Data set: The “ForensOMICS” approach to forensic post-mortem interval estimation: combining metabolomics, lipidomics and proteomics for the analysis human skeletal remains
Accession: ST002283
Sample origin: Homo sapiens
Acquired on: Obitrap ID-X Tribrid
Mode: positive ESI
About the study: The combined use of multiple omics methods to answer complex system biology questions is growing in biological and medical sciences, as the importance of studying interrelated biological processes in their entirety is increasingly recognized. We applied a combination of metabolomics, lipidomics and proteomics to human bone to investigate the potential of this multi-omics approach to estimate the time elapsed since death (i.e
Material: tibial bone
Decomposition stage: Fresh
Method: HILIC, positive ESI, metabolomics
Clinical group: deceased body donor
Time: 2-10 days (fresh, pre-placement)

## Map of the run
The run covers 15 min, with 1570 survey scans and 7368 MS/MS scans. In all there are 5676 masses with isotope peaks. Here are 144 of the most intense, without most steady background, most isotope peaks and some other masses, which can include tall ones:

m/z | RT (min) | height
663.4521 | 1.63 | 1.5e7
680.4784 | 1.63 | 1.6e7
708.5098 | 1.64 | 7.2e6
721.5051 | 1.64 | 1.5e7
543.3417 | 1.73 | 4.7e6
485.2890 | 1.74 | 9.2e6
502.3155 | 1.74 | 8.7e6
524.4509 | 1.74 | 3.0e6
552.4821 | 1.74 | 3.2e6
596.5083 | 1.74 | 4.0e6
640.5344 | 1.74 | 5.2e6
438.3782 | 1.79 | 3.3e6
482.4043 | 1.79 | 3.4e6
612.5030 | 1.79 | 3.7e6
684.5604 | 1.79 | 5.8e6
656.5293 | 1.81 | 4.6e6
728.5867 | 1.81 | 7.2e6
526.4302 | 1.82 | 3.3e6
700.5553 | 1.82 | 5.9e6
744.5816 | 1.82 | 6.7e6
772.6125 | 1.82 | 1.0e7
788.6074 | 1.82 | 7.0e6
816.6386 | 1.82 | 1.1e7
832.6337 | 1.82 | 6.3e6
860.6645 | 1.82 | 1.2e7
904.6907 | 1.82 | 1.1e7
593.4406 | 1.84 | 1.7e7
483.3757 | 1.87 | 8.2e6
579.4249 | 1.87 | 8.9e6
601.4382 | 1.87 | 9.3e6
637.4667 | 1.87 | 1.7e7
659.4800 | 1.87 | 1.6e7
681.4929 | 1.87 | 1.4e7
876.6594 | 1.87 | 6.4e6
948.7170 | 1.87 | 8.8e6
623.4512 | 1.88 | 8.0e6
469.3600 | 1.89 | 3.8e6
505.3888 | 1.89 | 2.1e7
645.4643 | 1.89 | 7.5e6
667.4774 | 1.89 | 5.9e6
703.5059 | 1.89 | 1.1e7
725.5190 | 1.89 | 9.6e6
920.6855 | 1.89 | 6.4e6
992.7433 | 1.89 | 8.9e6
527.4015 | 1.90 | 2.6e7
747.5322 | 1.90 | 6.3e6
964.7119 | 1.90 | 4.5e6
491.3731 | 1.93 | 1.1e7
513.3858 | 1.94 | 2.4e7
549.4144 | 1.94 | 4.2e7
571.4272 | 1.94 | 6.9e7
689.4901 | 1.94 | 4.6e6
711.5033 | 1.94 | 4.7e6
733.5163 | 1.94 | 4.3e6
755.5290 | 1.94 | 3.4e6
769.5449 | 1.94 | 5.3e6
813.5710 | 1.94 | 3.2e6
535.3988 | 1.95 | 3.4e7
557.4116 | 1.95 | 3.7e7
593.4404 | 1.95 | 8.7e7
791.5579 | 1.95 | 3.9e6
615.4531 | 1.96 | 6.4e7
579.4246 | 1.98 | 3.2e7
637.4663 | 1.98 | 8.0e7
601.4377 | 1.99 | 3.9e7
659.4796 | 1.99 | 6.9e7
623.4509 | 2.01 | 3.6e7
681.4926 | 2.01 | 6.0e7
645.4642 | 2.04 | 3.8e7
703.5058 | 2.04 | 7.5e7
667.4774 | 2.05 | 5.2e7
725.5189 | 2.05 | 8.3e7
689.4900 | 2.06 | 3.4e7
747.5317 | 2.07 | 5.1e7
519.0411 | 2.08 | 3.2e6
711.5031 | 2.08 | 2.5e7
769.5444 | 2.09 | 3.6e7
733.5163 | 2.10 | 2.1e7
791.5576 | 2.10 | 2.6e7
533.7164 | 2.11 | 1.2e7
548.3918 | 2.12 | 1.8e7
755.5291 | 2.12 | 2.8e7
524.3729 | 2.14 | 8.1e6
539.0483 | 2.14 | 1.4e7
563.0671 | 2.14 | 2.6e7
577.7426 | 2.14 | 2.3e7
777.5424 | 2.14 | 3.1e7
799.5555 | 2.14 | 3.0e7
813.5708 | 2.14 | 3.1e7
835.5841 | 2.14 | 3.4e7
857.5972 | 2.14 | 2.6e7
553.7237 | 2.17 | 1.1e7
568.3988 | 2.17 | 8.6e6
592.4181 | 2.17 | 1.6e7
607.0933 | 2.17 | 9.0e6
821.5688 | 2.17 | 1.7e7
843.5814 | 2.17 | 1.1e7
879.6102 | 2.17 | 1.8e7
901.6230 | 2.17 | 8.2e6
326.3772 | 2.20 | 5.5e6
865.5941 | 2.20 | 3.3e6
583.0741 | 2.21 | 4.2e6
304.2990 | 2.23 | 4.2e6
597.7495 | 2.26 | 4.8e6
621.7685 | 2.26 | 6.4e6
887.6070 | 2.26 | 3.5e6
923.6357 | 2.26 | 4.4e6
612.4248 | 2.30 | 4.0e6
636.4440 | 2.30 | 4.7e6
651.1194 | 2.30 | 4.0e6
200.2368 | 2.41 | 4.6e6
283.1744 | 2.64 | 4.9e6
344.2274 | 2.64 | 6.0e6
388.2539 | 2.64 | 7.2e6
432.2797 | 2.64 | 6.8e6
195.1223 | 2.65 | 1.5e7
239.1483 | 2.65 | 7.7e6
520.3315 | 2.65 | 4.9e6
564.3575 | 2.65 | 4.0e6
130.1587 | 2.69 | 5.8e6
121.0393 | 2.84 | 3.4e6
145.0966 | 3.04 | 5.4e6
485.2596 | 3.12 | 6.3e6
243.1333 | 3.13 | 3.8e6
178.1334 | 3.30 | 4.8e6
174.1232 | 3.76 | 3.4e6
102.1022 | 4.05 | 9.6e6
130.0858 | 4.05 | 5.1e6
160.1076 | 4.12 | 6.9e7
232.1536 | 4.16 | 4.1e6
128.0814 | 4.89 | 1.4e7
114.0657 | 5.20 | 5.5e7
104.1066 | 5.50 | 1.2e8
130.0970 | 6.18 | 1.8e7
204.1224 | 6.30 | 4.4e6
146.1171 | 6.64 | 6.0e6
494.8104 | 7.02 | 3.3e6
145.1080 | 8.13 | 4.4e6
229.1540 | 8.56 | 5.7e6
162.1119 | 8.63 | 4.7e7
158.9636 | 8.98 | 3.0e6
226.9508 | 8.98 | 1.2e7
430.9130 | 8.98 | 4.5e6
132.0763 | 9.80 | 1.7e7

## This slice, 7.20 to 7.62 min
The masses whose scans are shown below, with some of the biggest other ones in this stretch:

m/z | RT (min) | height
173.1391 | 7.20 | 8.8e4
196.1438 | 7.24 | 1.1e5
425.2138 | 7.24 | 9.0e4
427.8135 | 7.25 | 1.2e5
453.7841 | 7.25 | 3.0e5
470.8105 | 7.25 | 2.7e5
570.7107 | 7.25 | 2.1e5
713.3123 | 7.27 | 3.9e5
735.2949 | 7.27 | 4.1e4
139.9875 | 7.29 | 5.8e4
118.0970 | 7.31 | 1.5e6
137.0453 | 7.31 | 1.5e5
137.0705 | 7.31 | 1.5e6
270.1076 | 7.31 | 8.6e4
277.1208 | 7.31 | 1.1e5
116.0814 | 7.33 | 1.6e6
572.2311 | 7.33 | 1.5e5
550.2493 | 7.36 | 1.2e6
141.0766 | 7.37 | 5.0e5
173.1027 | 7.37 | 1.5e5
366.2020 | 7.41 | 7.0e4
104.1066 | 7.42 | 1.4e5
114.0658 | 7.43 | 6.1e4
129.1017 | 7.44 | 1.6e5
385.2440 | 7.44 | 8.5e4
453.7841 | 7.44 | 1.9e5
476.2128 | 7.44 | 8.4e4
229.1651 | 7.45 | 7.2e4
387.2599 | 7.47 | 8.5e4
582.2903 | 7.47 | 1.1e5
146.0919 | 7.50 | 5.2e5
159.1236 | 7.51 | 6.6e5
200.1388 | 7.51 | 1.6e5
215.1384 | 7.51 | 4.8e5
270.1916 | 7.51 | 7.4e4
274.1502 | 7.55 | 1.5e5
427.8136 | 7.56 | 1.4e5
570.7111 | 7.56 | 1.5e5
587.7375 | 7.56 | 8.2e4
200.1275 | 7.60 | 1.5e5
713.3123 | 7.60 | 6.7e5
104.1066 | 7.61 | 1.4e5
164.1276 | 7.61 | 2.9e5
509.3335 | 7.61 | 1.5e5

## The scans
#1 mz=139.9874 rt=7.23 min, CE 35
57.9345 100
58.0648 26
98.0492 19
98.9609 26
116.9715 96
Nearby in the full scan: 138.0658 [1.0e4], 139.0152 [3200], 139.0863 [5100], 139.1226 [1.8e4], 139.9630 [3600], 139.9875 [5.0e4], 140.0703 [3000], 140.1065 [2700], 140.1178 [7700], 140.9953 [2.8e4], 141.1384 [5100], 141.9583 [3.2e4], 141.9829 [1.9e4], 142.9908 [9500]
Likely inorganic or metal-containing ion. A better scan would help confirm this. (p = 0.78)

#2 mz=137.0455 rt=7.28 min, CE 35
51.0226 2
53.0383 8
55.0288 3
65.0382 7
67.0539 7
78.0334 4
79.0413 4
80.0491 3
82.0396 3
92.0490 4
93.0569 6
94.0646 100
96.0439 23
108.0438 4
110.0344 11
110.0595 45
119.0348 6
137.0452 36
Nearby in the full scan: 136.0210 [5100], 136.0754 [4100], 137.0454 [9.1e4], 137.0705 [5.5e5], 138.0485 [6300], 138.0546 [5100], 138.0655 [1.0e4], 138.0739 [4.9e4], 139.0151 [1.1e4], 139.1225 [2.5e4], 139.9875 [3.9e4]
Ion C5H5N4O+, likely [M+H]+ of C5H4N4O; structure open. The spectrum may be mixed.

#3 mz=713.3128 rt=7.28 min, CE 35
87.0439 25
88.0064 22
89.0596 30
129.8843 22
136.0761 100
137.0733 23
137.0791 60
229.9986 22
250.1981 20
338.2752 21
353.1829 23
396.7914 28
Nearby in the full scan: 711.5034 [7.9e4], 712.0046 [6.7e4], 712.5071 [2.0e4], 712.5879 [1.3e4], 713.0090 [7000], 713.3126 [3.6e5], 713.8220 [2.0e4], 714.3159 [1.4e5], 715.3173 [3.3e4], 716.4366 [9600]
Unknown.

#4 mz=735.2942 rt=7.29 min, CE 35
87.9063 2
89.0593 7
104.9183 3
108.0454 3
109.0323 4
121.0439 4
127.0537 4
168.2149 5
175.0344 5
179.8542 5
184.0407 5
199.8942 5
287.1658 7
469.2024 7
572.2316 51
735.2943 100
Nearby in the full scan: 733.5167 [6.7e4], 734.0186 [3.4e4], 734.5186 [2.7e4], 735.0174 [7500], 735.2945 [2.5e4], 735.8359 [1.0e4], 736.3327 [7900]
No confident match or formula.

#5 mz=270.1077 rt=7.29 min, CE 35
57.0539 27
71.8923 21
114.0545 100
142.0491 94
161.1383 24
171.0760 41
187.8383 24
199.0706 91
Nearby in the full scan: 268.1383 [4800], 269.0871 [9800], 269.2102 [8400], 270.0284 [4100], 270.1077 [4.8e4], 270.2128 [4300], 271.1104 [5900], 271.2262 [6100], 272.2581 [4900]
Ion formula C11H16N3O5+; adduct and structure open. (p = 0.98).
Peaks: 114.0545 C5H8NO2+; 142.0491 C6H8NO3+; 171.0760 C7H11N2O3+ (C4H5NO2 lost); 199.0706 C8H11N2O4+ (C3H5NO lost)

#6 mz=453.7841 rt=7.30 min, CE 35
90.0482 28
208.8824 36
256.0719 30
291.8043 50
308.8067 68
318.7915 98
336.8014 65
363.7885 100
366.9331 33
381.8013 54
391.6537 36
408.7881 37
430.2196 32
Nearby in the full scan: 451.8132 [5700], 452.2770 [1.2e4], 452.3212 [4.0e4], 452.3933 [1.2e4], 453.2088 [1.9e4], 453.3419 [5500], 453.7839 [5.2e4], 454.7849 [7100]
Likely inorganic or metal-containing ion. (p = 0.80)

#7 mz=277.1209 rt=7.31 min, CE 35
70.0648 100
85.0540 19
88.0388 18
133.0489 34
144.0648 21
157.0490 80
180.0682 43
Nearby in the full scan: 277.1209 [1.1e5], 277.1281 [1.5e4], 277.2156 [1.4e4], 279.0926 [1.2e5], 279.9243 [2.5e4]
Ion formula probably C11H21N2O4S+. (p = 0.64).
Peaks: 70.0648 C4H8N+; 88.0388 C3H6NO2+; 133.0489 C5H9O4+; 144.0648 C6H10NO3+; 157.0490 C7H9O4+; 180.0682 C6H14NO3S+ (C5H7NO lost)

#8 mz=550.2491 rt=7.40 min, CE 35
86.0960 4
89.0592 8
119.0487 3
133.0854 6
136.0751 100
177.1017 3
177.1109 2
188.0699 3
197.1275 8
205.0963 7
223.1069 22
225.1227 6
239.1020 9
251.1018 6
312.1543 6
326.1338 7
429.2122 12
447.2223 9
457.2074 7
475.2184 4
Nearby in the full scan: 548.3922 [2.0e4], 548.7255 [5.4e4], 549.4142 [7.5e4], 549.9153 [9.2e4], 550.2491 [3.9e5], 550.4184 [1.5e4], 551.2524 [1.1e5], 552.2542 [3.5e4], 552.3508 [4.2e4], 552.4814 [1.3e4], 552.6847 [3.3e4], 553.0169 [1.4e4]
Ion C25H36N5O9+, likely [M+H]+ of C25H35N5O9; structure open. (p = 0.98). Class: Polypeptides.
Peaks: 86.0960 C5H12N+; 89.0592 C4H9O2+; 133.0854 C6H13O3+; 136.0751 C8H10NO+; 197.1275 C10H17N2O2+; 205.0963 C11H13N2O2+; 223.1069 C11H15N2O3+; 225.1227 C11H17N2O3+; 239.1020 C11H15N2O4+; 251.1018 C12H15N2O4+; 312.1543 C14H22N3O5+; 326.1338 C14H20N3O6+; 429.2122 C22H29N4O5+; 447.2223 C22H31N4O6+; 457.2074 C23H29N4O6+ (C2H7NO3 lost)
Ranked candidates for C25H35N5O9 [M+H]+: 0.12 CC(C)CC(NC(=O)C1CCC(=O)N1)C(=O)NC(CO)C(=O)NC(Cc1ccc(O)cc1)C(=O)NCC(=O)O (in silico); 0.04 CCC(C)C(NC(=O)C1CCC(=O)N1)C(=O)NC(CO)C(=O)NC(Cc1ccc(O)cc1)C(=O)NCC(=O)O (in silico); 0.84 something else

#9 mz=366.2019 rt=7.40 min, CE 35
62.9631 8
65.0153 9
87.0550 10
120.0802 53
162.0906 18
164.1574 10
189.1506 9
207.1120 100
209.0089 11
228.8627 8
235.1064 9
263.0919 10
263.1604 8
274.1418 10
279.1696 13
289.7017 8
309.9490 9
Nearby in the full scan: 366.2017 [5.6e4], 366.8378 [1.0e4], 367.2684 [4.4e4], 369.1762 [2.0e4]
Ion C18H28N3O5+, likely [M+H]+ of C18H27N3O5; structure open. (p = 0.91).
Peaks: 87.0550 C3H7N2O+; 120.0802 C8H10N+; 162.0906 C10H12NO+; 207.1120 C11H15N2O2+; 235.1064 C12H15N2O3+; 274.1418 C16H20NO3+ (C2H8N2O2 lost); 279.1696 C15H23N2O3+ (C3H5NO2 lost)
Ranked candidates for C18H27N3O5 [M+H]+: 0.10 Ser-Phe-Ile, CCC(C)C(NC(=O)C(Cc1ccccc1)NC(=O)C(N)CO)C(=O)O; 0.09 Ser-Phe-Leu, CC(C)CC(NC(=O)C(Cc1ccccc1)NC(=O)C(N)CO)C(=O)O; 0.81 something else

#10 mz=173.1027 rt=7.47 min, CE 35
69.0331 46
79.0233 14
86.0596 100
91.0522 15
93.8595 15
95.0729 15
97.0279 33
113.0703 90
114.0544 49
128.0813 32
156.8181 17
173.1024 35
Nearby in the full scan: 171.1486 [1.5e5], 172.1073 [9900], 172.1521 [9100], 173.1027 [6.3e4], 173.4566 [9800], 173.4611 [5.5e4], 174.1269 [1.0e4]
Ion C6H13N4O2+, likely [M+H]+ of C6H12N4O2; structure open. (p = 0.98). Class: Carboxylic acids and derivatives.
Peaks: 69.0331 C4H5O+; 86.0596 C4H8NO+ (C2H5N3O lost); 113.0703 C5H9N2O+ (CH4N2O lost); 114.0544 C5H8NO2+ (CH5N3 lost); 128.0813 C5H10N3O+ (CH3NO lost); 173.1024 C6H13N4O2+ precursor
Ranked candidates for C6H12N4O2 [M+H]+: 0.14 N=C(N)NCCCC(=O)C(N)=O (in silico); 0.86 something else

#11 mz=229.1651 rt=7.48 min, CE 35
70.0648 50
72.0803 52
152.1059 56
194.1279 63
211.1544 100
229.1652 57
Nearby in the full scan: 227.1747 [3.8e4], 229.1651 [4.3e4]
Ion formula C10H21N4O2+; adduct and structure open. (p = 0.95).
Peaks: 70.0648 C4H8N+; 72.0803 C4H10N+; 152.1059 C9H14NO+ (CH7N3O lost); 194.1279 C10H16N3O+ (H2O + NH3 lost); 211.1544 C10H19N4O+ (H2O lost); 229.1652 C10H21N4O2+ precursor

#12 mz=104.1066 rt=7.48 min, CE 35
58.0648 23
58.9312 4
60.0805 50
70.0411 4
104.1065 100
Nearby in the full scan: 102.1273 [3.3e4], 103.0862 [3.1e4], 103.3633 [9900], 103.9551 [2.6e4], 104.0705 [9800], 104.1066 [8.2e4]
Ion formula C5H14NO+; adduct and structure open. (p = 1.00). Class: Organonitrogen compounds.
Peaks: 58.0648 C3H8N+ (C2H6O lost); 60.0805 C3H10N+ (C2H4O lost); 104.1065 C5H14NO+ precursor

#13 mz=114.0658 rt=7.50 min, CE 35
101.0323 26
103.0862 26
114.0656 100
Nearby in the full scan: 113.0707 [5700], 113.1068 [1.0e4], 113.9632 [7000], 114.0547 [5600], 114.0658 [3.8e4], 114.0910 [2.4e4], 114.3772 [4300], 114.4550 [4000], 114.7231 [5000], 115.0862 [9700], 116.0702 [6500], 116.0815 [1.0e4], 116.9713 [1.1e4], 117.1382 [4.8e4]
Ion formula C4H8N3O+; adduct and structure open. A better scan would help confirm this. The spectrum may be mixed.

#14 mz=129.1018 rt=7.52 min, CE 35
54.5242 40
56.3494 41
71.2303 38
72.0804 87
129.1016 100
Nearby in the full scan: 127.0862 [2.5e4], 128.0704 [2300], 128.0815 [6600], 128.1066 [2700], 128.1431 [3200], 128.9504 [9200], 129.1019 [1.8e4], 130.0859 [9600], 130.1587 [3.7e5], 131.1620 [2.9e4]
Ion formula C6H13N2O+; adduct and structure open. A better scan would help confirm this.

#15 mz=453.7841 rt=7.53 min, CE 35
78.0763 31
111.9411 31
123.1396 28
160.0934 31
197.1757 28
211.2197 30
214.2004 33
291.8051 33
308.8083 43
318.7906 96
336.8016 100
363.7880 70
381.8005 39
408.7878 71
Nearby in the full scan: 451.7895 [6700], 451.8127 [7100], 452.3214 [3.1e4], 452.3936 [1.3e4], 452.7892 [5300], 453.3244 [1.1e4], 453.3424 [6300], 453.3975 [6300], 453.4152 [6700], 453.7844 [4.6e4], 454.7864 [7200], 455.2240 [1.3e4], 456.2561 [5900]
Likely inorganic or metal-containing ion. (p = 0.80)

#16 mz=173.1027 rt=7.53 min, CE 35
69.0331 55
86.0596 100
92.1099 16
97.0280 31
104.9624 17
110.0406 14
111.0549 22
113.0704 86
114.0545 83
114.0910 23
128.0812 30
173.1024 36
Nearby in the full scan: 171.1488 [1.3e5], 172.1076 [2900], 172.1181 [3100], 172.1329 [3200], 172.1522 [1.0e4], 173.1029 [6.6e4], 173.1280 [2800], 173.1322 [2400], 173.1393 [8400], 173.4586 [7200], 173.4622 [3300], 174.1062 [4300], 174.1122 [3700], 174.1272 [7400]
Ion C6H13N4O2+, likely [M+H]+ of C6H12N4O2; structure open. (p = 0.98). Class: Carboxylic acids and derivatives.
Peaks: 69.0331 C4H5O+; 86.0596 C4H8NO+ (C2H5N3O lost); 111.0549 C5H7N2O+ (CH6N2O lost); 113.0704 C5H9N2O+ (CH4N2O lost); 114.0545 C5H8NO2+ (CH5N3 lost); 128.0812 C5H10N3O+ (CH3NO lost); 173.1024 C6H13N4O2+ precursor
Ranked candidates for C6H12N4O2 [M+H]+: 0.14 N=C(N)NCCCC(=O)C(N)=O (in silico); 0.86 something else

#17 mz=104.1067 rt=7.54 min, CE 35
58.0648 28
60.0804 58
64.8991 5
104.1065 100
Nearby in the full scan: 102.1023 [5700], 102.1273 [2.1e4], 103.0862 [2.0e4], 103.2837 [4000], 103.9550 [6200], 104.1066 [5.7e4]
Ion formula C5H14NO+; adduct and structure open. (p = 1.00). Class: Organonitrogen compounds.
Peaks: 58.0648 C3H8N+ (C2H6O lost); 60.0804 C3H10N+ (C2H4O lost); 104.1065 C5H14NO+ precursor

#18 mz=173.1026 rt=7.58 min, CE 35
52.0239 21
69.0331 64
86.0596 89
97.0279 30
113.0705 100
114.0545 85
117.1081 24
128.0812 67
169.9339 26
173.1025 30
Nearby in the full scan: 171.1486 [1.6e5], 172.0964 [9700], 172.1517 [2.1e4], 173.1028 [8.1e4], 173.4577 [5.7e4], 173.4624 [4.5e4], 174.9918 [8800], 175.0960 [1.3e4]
Ion C6H13N4O2+, likely [M+H]+ of C6H12N4O2; structure open. (p = 0.98). Class: Carboxylic acids and derivatives.
Peaks: 69.0331 C4H5O+; 86.0596 C4H8NO+ (C2H5N3O lost); 113.0705 C5H9N2O+ (CH4N2O lost); 114.0545 C5H8NO2+ (CH5N3 lost); 128.0812 C5H10N3O+ (CH3NO lost); 173.1025 C6H13N4O2+ precursor
Ranked candidates for C6H12N4O2 [M+H]+: 0.14 N=C(N)NCCCC(=O)C(N)=O (in silico); 0.86 something else

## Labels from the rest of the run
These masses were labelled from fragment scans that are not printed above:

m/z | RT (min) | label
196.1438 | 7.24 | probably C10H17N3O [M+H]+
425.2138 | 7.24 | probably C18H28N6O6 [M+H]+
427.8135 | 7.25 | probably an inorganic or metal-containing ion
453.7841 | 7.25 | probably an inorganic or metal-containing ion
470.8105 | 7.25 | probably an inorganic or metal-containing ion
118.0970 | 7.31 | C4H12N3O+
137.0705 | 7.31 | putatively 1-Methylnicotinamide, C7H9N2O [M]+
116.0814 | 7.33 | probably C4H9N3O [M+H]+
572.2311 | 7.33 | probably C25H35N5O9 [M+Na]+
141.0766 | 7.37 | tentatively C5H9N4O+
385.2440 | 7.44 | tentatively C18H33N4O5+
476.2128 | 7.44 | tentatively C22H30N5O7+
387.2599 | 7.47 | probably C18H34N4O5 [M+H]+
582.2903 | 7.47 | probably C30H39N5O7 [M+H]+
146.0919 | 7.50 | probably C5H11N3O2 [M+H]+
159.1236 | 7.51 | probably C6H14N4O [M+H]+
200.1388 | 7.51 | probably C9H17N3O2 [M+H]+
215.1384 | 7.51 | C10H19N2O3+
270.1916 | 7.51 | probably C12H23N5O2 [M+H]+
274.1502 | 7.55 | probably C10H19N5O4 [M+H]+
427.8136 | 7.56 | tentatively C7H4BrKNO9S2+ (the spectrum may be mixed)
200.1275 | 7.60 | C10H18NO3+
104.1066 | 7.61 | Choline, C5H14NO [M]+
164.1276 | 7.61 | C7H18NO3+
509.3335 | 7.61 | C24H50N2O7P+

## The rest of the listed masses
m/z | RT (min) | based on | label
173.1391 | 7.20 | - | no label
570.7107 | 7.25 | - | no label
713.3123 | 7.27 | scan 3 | no label
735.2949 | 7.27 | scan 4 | no label
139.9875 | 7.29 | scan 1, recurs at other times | probably an inorganic or metal-containing ion (perhaps background, or a peak's tail)
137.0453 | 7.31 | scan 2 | probably C5H4N4O [M+H]+ (the spectrum may be mixed)
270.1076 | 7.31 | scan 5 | C11H16N3O5+
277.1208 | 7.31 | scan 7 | tentatively C11H21N2O4S+
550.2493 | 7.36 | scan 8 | probably C25H35N5O9 [M+H]+
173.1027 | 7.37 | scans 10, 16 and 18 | probably C6H12N4O2 [M+H]+
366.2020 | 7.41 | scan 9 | probably C18H27N3O5 [M+H]+
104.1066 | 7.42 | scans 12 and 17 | C5H14NO+
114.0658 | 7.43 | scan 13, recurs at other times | probably C4H8N3O+ (the spectrum may be mixed) (perhaps background, or a peak's tail)
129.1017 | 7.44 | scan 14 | probably C6H13N2O+
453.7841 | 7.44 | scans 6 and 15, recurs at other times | probably an inorganic or metal-containing ion (perhaps background, or a peak's tail)
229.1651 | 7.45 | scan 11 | C10H21N4O2+
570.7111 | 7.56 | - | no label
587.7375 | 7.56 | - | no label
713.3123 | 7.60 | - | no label